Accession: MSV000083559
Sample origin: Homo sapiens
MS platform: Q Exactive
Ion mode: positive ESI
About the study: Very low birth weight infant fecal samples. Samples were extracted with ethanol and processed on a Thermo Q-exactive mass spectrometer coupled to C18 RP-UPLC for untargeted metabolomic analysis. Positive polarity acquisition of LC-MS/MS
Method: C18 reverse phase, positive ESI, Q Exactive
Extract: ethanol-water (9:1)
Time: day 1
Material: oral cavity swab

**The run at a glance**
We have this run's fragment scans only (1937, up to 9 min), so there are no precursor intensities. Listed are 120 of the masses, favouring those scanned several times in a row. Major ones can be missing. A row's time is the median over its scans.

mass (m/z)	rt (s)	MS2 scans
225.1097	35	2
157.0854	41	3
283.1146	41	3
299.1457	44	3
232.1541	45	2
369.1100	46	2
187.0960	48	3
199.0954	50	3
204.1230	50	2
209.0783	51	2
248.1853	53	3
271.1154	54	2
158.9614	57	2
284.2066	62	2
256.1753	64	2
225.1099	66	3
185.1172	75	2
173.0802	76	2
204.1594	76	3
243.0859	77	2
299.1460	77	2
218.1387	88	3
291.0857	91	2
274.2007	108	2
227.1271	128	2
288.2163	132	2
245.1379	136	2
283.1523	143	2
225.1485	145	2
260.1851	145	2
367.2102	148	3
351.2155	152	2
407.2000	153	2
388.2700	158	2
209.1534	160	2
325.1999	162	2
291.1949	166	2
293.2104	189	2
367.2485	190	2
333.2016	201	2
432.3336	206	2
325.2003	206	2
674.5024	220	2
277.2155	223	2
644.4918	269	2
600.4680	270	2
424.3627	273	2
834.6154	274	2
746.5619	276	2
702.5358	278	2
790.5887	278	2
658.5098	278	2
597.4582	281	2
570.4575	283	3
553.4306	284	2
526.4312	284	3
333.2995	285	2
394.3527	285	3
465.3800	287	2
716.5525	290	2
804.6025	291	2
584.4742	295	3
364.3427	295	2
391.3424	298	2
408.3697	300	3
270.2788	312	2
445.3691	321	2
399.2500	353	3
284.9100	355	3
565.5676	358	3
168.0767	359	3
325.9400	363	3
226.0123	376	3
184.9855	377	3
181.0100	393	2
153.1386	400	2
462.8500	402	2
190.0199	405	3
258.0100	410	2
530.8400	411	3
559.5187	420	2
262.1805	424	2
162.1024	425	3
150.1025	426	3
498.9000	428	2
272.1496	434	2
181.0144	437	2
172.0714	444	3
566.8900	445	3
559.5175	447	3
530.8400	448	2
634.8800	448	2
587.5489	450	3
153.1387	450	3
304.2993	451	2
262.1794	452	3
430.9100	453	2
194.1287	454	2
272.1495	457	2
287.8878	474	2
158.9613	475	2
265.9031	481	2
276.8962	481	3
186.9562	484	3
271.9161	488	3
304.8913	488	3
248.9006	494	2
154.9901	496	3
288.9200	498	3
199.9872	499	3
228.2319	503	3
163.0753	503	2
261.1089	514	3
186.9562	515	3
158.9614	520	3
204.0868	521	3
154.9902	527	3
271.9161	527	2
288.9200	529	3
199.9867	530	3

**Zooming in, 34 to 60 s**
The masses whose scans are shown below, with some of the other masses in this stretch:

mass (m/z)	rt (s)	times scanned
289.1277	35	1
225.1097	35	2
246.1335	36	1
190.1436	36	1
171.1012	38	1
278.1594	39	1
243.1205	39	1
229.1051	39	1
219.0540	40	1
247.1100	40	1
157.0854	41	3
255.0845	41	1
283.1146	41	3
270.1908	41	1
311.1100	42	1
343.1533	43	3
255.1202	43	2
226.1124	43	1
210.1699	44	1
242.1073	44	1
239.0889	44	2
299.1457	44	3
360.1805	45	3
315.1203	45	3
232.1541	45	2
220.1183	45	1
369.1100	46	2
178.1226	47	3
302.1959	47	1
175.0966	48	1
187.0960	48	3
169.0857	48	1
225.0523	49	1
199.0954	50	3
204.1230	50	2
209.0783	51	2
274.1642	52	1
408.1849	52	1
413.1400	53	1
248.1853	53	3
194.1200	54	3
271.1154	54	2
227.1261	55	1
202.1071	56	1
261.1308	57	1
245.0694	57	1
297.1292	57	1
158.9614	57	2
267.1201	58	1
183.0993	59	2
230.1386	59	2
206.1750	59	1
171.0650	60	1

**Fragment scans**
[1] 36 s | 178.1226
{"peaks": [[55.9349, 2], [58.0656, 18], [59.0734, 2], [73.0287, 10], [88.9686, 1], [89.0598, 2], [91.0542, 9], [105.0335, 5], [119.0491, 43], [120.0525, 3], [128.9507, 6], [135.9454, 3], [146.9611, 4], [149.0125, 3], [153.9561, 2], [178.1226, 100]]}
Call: C11H16NO+; most likely C11H16NO as [M]+. No structure assigned.
Structure candidates for C11H16NO [M]+, most likely first:
trimethyl(phenacyl)azanium, C[N+](C)(C)CC(=O)c1ccccc1, p=53%
not listed, p=47%
Peaks:
58.0656 C3H8N+
91.0542 C7H7+
105.0335 C7H5O+
119.0491 C8H7O+
178.1226 precursor

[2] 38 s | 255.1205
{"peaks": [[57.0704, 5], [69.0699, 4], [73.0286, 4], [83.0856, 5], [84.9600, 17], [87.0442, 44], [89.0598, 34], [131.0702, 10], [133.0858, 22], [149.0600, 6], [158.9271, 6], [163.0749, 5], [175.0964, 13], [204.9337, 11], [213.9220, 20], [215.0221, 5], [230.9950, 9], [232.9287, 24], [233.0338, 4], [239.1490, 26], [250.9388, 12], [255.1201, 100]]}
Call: C11H20NaO5+; most likely C11H20O5 as [M+Na]+. No structure assigned.
Peaks:
57.0704 C4H9+
69.0699 C5H9+
73.0286 C3H5O2+
83.0856 C6H11+
87.0442 C4H7O2+
89.0598 C4H9O2+
131.0702 C6H11O3+
133.0858 C6H13O3+
149.0600 C9H9O2+
163.0749 C10H11O2+
175.0964 C8H15O4+
255.1201 precursor

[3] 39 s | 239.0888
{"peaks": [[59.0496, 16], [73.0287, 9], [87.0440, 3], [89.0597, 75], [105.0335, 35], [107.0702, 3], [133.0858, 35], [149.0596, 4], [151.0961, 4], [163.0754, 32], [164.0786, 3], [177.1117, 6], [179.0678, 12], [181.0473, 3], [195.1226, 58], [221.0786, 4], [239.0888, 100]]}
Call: Best ion formula, uncertain: C10H16NaO5+. A better scan would help confirm this.
Peaks:
59.0496 C3H7O+
73.0287 C3H5O2+
89.0597 C4H9O2+
105.0335 C7H5O+
133.0858 C6H13O3+
149.0596 C9H9O2+
151.0961 C6H15O4+
163.0754 C10H11O2+
179.0678 C8H12NaO3+
221.0786 C10H14NaO4+
239.0888 precursor

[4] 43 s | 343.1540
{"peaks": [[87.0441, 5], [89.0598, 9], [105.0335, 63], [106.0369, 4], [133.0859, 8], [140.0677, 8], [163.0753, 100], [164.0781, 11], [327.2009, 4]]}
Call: Tentatively Di(propylene glycol) dibenzoate, CC(COCC(C)OC(=O)c1ccccc1)OC(=O)c1ccccc1 (C20H22O5, [M+H]+). Likely class: Benzene and substituted derivatives.
Structure candidates for C20H22O5 [M+H]+, most likely first:
Di(propylene glycol) dibenzoate, CC(COCC(C)OC(=O)c1ccccc1)OC(=O)c1ccccc1, p=60%
2-(2-benzoyloxypropoxy)propyl benzoate, CC(COC(=O)c1ccccc1)OCC(C)OC(=O)c1ccccc1, p=11%
3-(3-benzoyloxypropoxy)propyl benzoate, O=C(OCCCOCCCOC(=O)c1ccccc1)c1ccccc1, p=10%
2-(1-benzoyloxypropan-2-yloxy)propyl benzoate, CC(COC(=O)c1ccccc1)OC(C)COC(=O)c1ccccc1, p=9%
not listed, p=10%
Peaks:
87.0441 C4H7O2+
105.0335 C7H5O+
163.0753 C10H11O2+

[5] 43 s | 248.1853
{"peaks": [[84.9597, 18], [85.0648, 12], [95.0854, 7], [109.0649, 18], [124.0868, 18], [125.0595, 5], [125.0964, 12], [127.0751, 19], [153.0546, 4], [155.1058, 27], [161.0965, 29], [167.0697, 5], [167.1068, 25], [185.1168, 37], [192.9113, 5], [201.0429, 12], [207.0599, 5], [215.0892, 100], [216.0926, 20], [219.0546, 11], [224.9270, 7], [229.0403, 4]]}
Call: C12H26NO4+; most likely C12H22O4 as [M+NH4]+. No structure assigned.

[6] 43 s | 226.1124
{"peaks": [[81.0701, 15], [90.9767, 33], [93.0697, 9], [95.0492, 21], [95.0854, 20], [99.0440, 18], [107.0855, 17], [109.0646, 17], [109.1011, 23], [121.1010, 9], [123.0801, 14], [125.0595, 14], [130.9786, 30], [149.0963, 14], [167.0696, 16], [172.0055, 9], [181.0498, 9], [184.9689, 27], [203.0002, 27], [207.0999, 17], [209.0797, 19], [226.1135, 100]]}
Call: Low-mass fragments fit 109.1011 C8H13+, 107.0855 C8H11+, 81.0701 C6H9+.

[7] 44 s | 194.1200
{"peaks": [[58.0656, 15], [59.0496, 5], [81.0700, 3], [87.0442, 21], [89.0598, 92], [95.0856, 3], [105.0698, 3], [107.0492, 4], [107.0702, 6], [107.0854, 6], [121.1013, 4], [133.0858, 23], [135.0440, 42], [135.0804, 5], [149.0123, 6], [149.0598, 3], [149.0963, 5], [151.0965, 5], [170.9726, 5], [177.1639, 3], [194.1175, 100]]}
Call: C11H16NO2+; most likely C11H15NO2 as [M+H]+. No structure assigned.
Peaks:
58.0656 C3H8N+
59.0496 C3H7O+
87.0442 C4H7O2+
107.0492 C7H7O+
107.0854 C8H11+
135.0440 C8H7O2+
135.0804 C9H11O+
149.0963 C10H13O+
194.1175 precursor

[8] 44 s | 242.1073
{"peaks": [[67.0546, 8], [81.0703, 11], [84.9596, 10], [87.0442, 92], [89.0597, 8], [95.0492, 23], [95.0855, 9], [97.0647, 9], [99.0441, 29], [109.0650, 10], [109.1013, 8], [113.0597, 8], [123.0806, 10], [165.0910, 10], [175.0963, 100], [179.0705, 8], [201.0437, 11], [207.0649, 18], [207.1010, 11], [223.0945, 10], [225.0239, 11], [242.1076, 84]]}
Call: Low-mass fragments fit 109.1013 C8H13+, 95.0855 C7H11+, 89.0597 C4H9O2+, 81.0703 C6H9+, 67.0546 C5H7+.

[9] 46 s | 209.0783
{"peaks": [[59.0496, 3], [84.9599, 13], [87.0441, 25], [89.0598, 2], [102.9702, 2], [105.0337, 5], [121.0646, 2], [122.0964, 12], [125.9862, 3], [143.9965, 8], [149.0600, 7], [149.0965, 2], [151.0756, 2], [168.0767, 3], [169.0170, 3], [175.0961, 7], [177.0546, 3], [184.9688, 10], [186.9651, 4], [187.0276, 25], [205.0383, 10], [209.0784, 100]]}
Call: Composition C9H14NaO4+; not identified further. Another ion of the same compound would help confirm this.

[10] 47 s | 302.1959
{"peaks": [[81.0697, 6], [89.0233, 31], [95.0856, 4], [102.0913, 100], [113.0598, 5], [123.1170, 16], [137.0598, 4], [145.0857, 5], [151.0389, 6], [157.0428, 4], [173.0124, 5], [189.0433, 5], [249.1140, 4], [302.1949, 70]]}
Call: Tentatively CC1(C)CC(OC(=O)CCC(=O)O)CC(C)(C)N1CCO (C15H27NO5, [M+H]+).
Structure candidates for C15H27NO5 [M+H]+, most likely first:
CC1(C)CC(OC(=O)CCC(=O)O)CC(C)(C)N1CCO, p=60%
CC1(C)CC(O)CC(C)(C)N1CCOC(=O)CCC(=O)O, p=5%
CCON1C(C)(C)CC(OC(=O)CCC(=O)O)CC1(C)C, p=4%
CC(O)N1C(C)(C)CC(OC(=O)CCC(=O)O)CC1(C)C, p=3%
not listed, p=28%
Peaks:
81.0697 C6H9+
89.0233 C3H5O3+
95.0856 C7H11+
102.0913 C5H12NO+
113.0598 C6H9O2+
123.1170 C9H15+
145.0857 C7H13O3+
151.0389 C8H7O3+
302.1949 precursor

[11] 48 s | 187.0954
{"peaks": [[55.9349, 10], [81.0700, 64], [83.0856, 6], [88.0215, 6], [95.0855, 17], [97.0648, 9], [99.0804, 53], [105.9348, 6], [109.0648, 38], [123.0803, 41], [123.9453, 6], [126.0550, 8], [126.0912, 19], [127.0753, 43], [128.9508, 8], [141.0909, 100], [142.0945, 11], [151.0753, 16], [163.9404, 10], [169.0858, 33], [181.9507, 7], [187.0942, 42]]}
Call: C9H15O4+; most likely C9H14O4 as [M+H]+. No structure assigned. A better scan would help confirm this.
Peaks:
81.0700 C6H9+
83.0856 C6H11+
95.0855 C7H11+
97.0648 C6H9O+
99.0804 C6H11O+
109.0648 C7H9O+
123.0803 C8H11O+
127.0753 C7H11O2+
141.0909 C8H13O2+
151.0753 C9H11O2+
169.0858 C9H13O3+

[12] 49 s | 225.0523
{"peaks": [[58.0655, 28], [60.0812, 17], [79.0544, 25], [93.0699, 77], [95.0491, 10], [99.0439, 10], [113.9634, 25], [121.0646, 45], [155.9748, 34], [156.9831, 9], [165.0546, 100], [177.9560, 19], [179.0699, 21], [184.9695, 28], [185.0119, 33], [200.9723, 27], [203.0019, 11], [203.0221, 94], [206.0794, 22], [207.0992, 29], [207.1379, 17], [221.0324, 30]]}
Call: Elutes with scan 11, and together they fit one molecule, C9H14O4, as [M+H]+ there and [M+K]+ here. That would make the ion C9H14KO4+.

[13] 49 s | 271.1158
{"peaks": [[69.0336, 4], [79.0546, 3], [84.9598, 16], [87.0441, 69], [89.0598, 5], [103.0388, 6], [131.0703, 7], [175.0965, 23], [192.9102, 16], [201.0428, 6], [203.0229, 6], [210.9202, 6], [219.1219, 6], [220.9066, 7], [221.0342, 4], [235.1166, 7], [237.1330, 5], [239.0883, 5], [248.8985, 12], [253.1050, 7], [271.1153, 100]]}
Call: C11H20NaO6+; most likely C11H20O6 as [M+Na]+. No structure assigned. A better scan would help confirm this.
Peaks:
69.0336 C4H5O+
79.0546 C6H7+
87.0441 C4H7O2+
89.0598 C4H9O2+
103.0388 C4H7O3+
131.0703 C6H11O3+
175.0965 C8H15O4+
219.1219 C10H19O5+
235.1166 C10H19O6+
239.0883 C10H16NaO5+
253.1050 C11H18NaO5+
271.1153 precursor

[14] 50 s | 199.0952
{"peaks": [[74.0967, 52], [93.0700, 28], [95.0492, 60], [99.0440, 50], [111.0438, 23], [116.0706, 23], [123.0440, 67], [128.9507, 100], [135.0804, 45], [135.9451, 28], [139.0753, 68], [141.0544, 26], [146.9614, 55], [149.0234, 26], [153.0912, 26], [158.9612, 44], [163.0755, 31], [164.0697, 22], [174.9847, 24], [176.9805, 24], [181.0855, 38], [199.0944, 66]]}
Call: Mass differences fit H2O to 181.0855, C2H4O2 to 139.0753, CH2O2 + H2O to 135.0804. Low-mass fragments fit 93.0700 C7H9+.

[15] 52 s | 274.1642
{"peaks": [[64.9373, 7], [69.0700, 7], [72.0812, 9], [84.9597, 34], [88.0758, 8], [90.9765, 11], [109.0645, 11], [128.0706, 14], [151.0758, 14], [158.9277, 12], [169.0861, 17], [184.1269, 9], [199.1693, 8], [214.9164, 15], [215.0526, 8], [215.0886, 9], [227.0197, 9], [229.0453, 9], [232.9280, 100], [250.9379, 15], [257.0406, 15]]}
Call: Low-mass fragments fit 88.0758 C4H10NO+, 72.0812 C4H10N+, 69.0700 C5H9+.

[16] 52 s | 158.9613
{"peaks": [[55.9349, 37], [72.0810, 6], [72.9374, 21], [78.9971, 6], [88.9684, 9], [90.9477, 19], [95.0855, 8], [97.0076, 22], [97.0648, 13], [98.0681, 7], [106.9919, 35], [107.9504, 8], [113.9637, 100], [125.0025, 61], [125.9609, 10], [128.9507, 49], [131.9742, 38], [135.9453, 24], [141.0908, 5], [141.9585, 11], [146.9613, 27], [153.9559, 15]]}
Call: Likely salt cluster ion.

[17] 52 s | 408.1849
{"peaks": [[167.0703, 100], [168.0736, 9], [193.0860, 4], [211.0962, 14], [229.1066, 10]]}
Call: [M+NH4]+ of C17H26O10; a weak lead is COc1cc(CC(O)CO)cc(OC)c1OC1OC(CO)C(O)C(O)C1O or something close to it.
Peaks:
167.0703 C9H11O3+
211.0962 C11H15O4+
229.1066 C11H17O5+

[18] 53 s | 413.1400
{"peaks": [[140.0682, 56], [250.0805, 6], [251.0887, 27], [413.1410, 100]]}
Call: Appears at about the same time as scan 17, and the two masses fit one molecule, C17H26O10, as [M+NH4]+ there and [M+Na]+ here. So this ion is probably C17H26NaO10+.

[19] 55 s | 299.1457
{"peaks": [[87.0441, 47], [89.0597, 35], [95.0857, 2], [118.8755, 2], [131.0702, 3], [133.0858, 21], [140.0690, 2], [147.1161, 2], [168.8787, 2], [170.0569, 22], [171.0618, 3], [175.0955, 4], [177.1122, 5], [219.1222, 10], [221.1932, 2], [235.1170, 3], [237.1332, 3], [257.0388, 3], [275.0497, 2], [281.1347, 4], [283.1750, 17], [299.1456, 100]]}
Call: Best ion formula, uncertain: C13H24NaO6+. A better scan would help confirm this.
Peaks:
87.0441 C4H7O2+
89.0597 C4H9O2+
95.0857 C7H11+
131.0702 C6H11O3+
133.0858 C6H13O3+
147.1161 C11H15+
175.0955 C8H15O4+
177.1122 C8H17O4+
219.1222 C10H19O5+
235.1170 C10H19O6+
237.1332 C10H21O6+
281.1347 C13H22NaO5+
299.1456 precursor

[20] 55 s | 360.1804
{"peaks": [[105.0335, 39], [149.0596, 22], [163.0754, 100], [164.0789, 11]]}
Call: Tentatively Di(propylene glycol) dibenzoate, CC(COCC(C)OC(=O)c1ccccc1)OC(=O)c1ccccc1 (C20H22O5, [M+NH4]+). Likely class: Benzene and substituted derivatives.
Structure candidates for C20H22O5 [M+NH4]+, most likely first:
Di(propylene glycol) dibenzoate, CC(COCC(C)OC(=O)c1ccccc1)OC(=O)c1ccccc1, p=62%
2-(2-benzoyloxypropoxy)propyl benzoate, CC(COC(=O)c1ccccc1)OCC(C)OC(=O)c1ccccc1, p=14%
2-(1-benzoyloxypropan-2-yloxy)propyl benzoate, CC(COC(=O)c1ccccc1)OC(C)COC(=O)c1ccccc1, p=6%
3-(3-benzoyloxypropoxy)propyl benzoate, O=C(OCCCOCCCOC(=O)c1ccccc1)c1ccccc1, p=4%
not listed, p=14%
Peaks:
105.0335 C7H5O+
149.0596 C9H9O2+
163.0754 C10H11O2+

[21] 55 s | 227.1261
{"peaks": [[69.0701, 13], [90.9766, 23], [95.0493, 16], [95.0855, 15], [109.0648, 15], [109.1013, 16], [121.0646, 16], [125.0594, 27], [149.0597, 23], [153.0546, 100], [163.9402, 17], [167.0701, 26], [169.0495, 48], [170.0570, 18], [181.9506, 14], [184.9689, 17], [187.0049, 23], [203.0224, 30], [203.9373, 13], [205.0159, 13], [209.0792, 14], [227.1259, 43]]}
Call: Best ion formula, uncertain: C12H19O4+. A better scan would help confirm this.
Peaks:
69.0701 C5H9+
95.0493 C6H7O+
95.0855 C7H11+
109.0648 C7H9O+
109.1013 C8H13+
121.0646 C8H9O+
125.0594 C7H9O2+
149.0597 C9H9O2+
153.0546 C8H9O3+
167.0701 C9H11O3+
169.0495 C8H9O4+
170.0570 C8H10O4+•
227.1259 precursor

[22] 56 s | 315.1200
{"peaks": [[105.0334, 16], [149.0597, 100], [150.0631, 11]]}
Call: [M+H]+ of C18H18O5, probably Diethylene glycol dibenzoate, O=C(OCCOCCOC(=O)c1ccccc1)c1ccccc1.
Structure candidates for C18H18O5 [M+H]+, most likely first:
Diethylene glycol dibenzoate, O=C(OCCOCCOC(=O)c1ccccc1)c1ccccc1, p=84%
not listed, p=16%
Peaks:
105.0334 C7H5O+ benzoyl
149.0597 C9H9O2+ (piece *CCOC(=O)c1ccccc1)

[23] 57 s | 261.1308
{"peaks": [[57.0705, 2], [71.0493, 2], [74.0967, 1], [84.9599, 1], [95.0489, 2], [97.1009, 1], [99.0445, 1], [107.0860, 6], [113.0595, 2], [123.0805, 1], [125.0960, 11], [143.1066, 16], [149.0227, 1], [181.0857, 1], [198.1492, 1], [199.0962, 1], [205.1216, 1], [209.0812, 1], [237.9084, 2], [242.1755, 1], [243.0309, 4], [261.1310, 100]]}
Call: [M+Na]+ of C10H22O6; a weak lead is pentaethylene glycol, OCCOCCOCCOCCOCCO or something close to it. Another ion of the same compound would help confirm this.
Peaks:
57.0705 C4H9+
71.0493 C4H7O+
95.0489 C6H7O+
97.1009 C7H13+
99.0445 C5H7O2+
107.0860 C8H11+
113.0595 C6H9O2+
123.0805 C8H11O+
125.0960 C8H13O+
143.1066 C8H15O2+
261.1310 precursor

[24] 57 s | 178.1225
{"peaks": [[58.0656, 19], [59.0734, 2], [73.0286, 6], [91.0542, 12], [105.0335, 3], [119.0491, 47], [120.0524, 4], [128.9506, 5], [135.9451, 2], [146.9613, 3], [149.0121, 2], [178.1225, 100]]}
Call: C11H16NO+; most likely C11H16NO as [M]+. No structure assigned.
Structure candidates for C11H16NO [M]+, most likely first:
trimethyl(phenacyl)azanium, C[N+](C)(C)CC(=O)c1ccccc1, p=52%
not listed, p=48%
Peaks:
58.0656 C3H8N+
91.0542 C7H7+
105.0335 C7H5O+
119.0491 C8H7O+
178.1225 precursor

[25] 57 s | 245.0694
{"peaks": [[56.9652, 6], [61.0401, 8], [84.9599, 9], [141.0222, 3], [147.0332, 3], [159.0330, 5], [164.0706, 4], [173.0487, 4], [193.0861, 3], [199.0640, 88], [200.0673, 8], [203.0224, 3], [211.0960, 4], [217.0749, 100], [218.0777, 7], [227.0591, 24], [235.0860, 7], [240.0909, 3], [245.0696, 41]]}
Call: Likely metal adduct ion.

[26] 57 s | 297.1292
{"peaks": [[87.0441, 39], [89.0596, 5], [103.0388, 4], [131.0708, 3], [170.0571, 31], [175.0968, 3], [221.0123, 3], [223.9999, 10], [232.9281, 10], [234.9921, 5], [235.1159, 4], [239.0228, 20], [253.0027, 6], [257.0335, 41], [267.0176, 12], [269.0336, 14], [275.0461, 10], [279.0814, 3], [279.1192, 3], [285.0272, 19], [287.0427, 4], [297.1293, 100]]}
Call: Low-mass fragments fit 131.0708 C6H11O3+, 103.0388 C4H7O3+, 89.0596 C4H9O2+, 87.0441 C4H7O2+.

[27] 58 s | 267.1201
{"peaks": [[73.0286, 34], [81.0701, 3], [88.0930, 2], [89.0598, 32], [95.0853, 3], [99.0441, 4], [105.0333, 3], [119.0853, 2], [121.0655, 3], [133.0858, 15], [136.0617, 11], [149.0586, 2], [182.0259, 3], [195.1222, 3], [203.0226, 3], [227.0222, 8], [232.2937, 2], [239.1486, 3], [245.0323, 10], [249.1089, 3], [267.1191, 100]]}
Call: C12H20NaO5+; most likely C12H20O5 as [M+Na]+. No structure assigned. A better scan would help confirm this.
Peaks:
73.0286 C3H5O2+
81.0701 C6H9+
89.0598 C4H9O2+
95.0853 C7H11+
99.0441 C5H7O2+
105.0333 C7H5O+
119.0853 C9H11+
121.0655 C8H9O+
133.0858 C6H13O3+
149.0586 C9H9O2+
195.1222 C8H19O5+
249.1089 C12H18NaO4+
267.1191 precursor

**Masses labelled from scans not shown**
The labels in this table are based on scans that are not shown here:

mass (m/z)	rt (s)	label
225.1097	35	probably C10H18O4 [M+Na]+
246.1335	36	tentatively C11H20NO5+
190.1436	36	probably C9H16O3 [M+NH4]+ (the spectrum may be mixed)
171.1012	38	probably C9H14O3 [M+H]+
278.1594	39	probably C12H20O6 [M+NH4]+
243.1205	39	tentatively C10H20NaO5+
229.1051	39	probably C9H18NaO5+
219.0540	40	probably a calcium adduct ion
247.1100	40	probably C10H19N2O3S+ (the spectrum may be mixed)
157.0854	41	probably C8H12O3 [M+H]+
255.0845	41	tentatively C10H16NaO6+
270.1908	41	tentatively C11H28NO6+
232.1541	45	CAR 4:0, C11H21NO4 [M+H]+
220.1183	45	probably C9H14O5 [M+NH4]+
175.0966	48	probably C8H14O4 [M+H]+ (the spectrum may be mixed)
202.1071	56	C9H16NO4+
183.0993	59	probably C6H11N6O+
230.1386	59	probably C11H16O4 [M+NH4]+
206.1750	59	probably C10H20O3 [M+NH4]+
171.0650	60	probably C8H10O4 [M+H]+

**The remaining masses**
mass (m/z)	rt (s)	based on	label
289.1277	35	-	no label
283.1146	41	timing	probably [M+Na]+ of the molecule that gives 278.1594 (C12H20O6)
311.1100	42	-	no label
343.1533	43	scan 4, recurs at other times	tentatively Di(propylene glycol) dibenzoate, C20H22O5 [M+H]+, usually a lab contaminant (perhaps background, or a peak's tail)
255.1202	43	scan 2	probably C11H20O5 [M+Na]+
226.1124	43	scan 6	no label
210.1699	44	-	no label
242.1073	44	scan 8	no label
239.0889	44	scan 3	tentatively C10H16NaO5+
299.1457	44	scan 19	tentatively C13H24NaO6+
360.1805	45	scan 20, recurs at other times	tentatively Di(propylene glycol) dibenzoate, C20H22O5 [M+NH4]+, usually a lab contaminant (perhaps background, or a peak's tail)
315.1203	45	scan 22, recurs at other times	likely Diethylene glycol dibenzoate, C18H18O5 [M+H]+, usually a lab contaminant (perhaps background, or a peak's tail)
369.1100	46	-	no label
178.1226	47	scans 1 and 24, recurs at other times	probably C11H16NO [M]+ (perhaps background, or a peak's tail)
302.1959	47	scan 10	tentatively CC1(C)CC(OC(=O)CCC(=O)O)CC(C)(C)N1CCO, C15H27NO5 [M+H]+, usually a lab contaminant
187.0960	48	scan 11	probably C9H14O4 [M+H]+
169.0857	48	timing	probably [M+H-H2O]+ of the molecule that gives 187.0960 (C9H14O4)
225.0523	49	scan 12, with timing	probably [M+K]+ of the molecule that gives 187.0960 (C9H14O4)
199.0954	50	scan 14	no label
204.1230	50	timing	probably [M+NH4]+ of the molecule that gives 187.0960 (C9H14O4)
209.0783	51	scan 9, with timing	probably [M+Na]+ of the molecule that gives 187.0960 (C9H14O4)
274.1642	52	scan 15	no label
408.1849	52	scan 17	tentatively COc1cc(CC(O)CO)cc(OC)c1OC1OC(CO)C(O)C(O)C1O or an isomer, C17H26O10 [M+NH4]+
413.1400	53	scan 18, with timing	probably [M+Na]+ of the molecule that gives 408.1849 (tentatively COc1cc(CC(O)CO)cc(OC)c1OC1OC(CO)C(O)C(O)C1O or an isomer)
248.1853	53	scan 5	probably C12H22O4 [M+NH4]+
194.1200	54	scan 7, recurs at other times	probably C11H15NO2 [M+H]+ (perhaps background, or a peak's tail)
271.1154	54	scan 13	probably C11H20O6 [M+Na]+
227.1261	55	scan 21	tentatively C12H19O4+
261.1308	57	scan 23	tentatively pentaethylene glycol or an isomer, C10H22O6 [M+Na]+, usually a lab contaminant
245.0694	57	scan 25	probably a metal adduct ion
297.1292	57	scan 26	no label
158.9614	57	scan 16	probably a salt cluster ion
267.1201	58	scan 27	probably C12H20O5 [M+Na]+

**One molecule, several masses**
- At 39 s, 2 masses probably come from one molecule, C12H20O6: 278.1594 [M+NH4]+ and 283.1146 [M+Na]+.
- At 48 s, 5 masses probably come from one molecule, C9H14O4: 187.0960 [M+H]+, 209.0783 [M+Na]+, 204.1230 [M+NH4]+, 225.0523 [M+K]+ and 169.0857 [M+H-H2O]+.
- At 52 s, 2 masses probably come from one molecule, tentatively COc1cc(CC(O)CO)cc(OC)c1OC1OC(CO)C(O)C(O)C1O or an isomer (C17H26O10): 408.1849 [M+NH4]+ and 413.1400 [M+Na]+.